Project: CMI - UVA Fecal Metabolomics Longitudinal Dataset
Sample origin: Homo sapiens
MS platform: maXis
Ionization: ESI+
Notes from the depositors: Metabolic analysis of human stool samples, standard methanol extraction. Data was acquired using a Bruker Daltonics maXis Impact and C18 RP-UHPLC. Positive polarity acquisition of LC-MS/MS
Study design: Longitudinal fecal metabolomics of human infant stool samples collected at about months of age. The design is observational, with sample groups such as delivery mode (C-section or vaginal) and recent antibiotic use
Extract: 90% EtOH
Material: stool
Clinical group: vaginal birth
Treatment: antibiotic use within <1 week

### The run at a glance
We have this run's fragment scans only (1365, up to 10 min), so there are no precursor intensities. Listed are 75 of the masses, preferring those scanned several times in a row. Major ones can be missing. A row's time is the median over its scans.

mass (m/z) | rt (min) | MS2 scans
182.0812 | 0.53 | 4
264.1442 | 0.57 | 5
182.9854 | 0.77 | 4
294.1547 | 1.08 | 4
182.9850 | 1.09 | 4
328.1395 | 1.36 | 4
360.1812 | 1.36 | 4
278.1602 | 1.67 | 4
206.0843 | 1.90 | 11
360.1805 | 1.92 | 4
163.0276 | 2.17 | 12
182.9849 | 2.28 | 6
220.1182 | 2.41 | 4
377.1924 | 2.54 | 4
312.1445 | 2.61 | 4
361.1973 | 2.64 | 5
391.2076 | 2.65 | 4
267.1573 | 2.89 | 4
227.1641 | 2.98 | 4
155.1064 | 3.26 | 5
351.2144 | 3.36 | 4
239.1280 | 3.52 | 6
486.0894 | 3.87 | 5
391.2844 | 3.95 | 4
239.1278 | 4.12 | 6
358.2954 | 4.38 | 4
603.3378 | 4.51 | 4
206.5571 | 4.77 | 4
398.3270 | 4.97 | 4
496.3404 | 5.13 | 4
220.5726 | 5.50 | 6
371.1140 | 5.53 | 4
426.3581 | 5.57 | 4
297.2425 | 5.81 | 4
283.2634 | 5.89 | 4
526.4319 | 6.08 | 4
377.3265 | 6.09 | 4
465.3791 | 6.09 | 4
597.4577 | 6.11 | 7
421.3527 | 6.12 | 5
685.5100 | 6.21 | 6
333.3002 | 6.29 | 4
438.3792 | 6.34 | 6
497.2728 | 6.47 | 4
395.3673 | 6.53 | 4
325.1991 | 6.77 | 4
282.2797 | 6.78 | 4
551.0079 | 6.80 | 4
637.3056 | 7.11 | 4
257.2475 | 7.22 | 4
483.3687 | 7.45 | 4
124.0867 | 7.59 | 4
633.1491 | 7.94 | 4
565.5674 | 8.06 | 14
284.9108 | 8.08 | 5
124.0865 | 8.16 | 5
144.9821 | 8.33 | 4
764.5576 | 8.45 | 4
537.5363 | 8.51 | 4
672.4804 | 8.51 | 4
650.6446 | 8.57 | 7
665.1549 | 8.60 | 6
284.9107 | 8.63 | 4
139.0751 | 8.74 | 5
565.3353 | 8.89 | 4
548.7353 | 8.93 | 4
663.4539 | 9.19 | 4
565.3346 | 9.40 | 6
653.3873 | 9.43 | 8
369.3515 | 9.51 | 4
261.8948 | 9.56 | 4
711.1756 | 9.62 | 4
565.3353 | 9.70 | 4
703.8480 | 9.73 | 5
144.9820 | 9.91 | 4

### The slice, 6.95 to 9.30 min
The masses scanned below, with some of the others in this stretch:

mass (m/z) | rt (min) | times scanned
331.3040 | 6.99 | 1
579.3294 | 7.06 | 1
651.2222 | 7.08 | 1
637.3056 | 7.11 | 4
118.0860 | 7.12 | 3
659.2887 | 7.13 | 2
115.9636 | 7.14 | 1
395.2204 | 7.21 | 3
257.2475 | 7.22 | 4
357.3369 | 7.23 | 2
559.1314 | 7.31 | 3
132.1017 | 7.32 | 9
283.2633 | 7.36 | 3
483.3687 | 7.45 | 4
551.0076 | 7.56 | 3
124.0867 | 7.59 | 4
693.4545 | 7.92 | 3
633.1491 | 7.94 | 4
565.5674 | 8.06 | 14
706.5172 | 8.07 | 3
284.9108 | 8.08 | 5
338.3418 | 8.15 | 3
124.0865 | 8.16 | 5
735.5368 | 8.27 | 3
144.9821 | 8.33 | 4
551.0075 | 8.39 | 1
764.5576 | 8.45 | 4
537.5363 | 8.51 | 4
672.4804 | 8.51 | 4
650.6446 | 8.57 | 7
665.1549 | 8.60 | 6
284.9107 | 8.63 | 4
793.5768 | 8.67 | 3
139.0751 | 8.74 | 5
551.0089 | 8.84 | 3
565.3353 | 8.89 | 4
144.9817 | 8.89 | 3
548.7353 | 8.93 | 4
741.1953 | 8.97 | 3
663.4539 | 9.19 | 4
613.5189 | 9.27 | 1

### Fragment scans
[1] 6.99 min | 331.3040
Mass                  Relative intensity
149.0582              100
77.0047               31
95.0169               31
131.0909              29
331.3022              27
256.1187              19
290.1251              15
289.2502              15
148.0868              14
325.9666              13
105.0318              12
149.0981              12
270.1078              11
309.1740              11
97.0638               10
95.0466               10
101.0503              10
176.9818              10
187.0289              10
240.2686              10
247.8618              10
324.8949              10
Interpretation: Not annotated.

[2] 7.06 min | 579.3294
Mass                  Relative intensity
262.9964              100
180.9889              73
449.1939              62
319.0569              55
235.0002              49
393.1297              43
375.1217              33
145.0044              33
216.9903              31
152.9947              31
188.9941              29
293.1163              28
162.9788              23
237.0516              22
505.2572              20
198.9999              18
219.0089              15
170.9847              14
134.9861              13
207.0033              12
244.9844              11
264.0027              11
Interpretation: Best ion formula, uncertain: C28H52O10P+.
Assigned peaks:
  145.0044 = C5H6O3P+
  152.9947 = C3H6O5P+
  162.9788 = C4H4O5P+
  170.9847 = C6H4O4P+
  180.9889 = C4H6O6P+
  188.9941 = C6H6O5P+
  198.9999 = C4H8O7P+
  216.9903 = C7H6O6P+
  235.0002 = C7H8O7P+
  237.0516 = C8H14O6P+
  244.9844 = C8H6O7P+
  293.1163 = C19H17O3+
  393.1297 = C16H26O9P+
  449.1939 = C20H34O9P+
  505.2572 = C24H42O9P+ (C4H10O lost)

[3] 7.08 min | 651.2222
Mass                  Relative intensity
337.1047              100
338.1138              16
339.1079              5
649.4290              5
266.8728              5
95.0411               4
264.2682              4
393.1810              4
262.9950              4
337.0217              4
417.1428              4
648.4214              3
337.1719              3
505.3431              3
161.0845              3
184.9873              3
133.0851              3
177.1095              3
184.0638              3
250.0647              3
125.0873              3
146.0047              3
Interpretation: Ion formula C36H36NaO10+; adduct and structure open. A better scan would help confirm this.
Assigned peaks:
  337.1047 = C18H18NaO5+
  338.1138 = C20H18O5+•

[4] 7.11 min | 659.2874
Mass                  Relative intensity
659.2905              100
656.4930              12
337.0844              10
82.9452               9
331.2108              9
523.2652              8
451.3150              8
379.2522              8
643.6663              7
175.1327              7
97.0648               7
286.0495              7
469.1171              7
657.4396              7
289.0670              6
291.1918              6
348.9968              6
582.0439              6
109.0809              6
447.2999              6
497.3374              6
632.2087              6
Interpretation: Best ion formula, uncertain: C33H50NaO8P2+. Another ion of the same compound would help confirm this.

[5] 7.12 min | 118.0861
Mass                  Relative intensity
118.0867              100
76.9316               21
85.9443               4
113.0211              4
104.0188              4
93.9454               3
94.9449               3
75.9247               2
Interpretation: Best ion formula, uncertain: C5H12NO2+.

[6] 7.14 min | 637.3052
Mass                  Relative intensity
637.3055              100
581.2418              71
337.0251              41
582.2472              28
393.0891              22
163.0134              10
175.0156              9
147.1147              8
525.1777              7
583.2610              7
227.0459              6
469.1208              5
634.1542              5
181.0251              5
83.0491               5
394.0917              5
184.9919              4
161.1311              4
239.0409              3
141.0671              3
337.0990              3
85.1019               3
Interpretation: Best ion formula, uncertain: C33H51O8P2+.
Assigned peaks:
  83.0491 = C5H7O+
  141.0671 = C4H14O3P+
  175.0156 = C6H8O4P+
  181.0251 = C5H10O5P+
  227.0459 = C10H12O4P+
  337.0251 = C18H10O5P+
  337.0990 = C20H18O3P+
  525.1777 = C25H35O8P2+
  581.2418 = C29H43O8P2+ (C4H8 lost)
  637.3055 = C33H51O8P2+ precursor
Candidates for C33H50O8P2 [M+H]+, with the chance of each:
  CC(C)(C)c1ccc(OP2(=O)OCC3(CO2)COP(=O)(Oc2ccc(C(C)(C)C)cc2C(C)(C)C)OC3)c(C(C)(C)C)c1 0.47
  none of these 0.53

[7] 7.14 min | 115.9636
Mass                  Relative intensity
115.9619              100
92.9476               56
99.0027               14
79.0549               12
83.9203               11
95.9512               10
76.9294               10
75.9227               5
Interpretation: Reads as inorganic or metal-containing ion.

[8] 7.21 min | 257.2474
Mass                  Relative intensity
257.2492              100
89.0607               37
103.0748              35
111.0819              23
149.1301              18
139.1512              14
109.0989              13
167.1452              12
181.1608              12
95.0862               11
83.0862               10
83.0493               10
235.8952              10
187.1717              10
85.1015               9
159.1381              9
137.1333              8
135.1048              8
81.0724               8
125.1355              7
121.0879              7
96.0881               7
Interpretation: Small ions: 159.1381 C9H19O2+, 85.1015 C6H13+.

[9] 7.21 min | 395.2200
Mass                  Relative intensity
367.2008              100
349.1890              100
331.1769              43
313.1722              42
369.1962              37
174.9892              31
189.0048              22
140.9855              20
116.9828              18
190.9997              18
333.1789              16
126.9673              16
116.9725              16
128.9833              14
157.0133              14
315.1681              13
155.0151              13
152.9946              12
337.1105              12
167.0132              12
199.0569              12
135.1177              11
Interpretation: Small ions: 157.0133 C6H5O5+.

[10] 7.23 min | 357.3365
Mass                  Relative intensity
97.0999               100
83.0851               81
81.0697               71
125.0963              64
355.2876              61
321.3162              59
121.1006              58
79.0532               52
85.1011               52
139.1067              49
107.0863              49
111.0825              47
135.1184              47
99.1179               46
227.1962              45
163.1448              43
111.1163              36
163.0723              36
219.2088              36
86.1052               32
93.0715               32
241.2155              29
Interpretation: Best ion formula, uncertain: C22H45O3+.

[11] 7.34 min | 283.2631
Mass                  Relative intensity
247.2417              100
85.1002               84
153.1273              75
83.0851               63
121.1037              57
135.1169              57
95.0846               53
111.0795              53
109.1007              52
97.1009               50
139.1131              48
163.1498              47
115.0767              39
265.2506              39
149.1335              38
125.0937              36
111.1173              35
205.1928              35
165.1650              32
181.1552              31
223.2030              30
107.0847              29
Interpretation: Ion formula C18H35O2+; adduct and structure open. A better scan would help confirm this.

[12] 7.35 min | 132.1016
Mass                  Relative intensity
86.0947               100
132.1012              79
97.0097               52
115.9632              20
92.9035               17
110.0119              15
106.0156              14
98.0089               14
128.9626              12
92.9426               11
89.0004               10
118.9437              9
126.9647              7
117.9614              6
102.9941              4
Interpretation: Ion formula C6H14NO2+; adduct and structure open. A better scan would help confirm this.

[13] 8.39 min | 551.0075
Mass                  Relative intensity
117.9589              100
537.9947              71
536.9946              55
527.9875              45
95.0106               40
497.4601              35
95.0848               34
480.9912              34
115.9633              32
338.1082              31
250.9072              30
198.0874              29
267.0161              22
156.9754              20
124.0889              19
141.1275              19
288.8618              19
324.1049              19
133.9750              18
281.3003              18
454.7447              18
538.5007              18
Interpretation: Small ions: 141.1275 C9H17O+, 95.0848 C7H11+.

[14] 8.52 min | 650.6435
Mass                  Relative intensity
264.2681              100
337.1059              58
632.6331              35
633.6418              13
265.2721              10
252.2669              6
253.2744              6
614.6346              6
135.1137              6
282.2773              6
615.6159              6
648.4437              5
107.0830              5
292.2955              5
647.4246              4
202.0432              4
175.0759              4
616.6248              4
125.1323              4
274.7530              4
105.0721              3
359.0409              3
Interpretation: [M+H]+ of Cer 18:1;O2/24:0, C42H83NO3 (rule-based lipid annotation).
Assigned peaks:
  264.2681 = C18H34N+
  632.6331 = C42H82NO2+ (H2O lost)

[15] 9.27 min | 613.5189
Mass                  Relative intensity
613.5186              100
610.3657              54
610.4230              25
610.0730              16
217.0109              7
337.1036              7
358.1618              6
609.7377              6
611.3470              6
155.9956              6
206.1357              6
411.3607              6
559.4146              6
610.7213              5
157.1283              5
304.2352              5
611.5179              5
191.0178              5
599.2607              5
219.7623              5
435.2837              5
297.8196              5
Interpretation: Best ion formula, uncertain: C40H69O4+.

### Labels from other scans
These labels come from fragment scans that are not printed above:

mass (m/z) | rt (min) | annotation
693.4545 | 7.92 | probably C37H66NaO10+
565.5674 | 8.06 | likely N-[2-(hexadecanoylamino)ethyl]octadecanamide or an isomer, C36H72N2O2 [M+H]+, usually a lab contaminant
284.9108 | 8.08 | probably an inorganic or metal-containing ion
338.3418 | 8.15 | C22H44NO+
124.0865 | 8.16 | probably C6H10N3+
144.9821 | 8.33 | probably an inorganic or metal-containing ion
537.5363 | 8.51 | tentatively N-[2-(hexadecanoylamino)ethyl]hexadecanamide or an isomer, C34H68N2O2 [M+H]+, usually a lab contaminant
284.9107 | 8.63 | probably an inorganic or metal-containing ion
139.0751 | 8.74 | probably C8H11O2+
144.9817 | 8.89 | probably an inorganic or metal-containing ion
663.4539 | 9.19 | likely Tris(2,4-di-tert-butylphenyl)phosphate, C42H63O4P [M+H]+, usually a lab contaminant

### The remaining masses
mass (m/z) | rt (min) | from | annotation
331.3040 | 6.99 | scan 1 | no label
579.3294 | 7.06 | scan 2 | tentatively C28H52O10P+
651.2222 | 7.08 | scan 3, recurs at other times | probably C36H36NaO10+ (perhaps background, or a peak's tail)
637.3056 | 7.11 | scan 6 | tentatively C33H51O8P2+
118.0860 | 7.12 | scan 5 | tentatively C5H12NO2+
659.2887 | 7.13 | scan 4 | tentatively C33H50NaO8P2+
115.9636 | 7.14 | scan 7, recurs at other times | probably an inorganic or metal-containing ion (perhaps background, or a peak's tail)
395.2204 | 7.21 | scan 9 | no label
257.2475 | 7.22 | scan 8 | no label
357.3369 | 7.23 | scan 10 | tentatively C22H45O3+
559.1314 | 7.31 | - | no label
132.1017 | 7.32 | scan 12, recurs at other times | probably C6H14NO2+ (perhaps background, or a peak's tail)
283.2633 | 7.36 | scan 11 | probably C18H35O2+
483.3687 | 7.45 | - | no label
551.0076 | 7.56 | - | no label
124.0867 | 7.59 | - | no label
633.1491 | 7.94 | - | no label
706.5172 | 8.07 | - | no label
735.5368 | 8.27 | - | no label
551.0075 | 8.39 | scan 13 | no label
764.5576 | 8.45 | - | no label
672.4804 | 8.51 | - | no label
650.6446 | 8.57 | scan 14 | Cer 18:1;O2/24:0, C42H83NO3 [M+H]+
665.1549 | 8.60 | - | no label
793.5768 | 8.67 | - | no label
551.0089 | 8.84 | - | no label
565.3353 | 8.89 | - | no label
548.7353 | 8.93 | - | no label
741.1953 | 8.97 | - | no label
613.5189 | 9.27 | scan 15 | tentatively C40H69O4+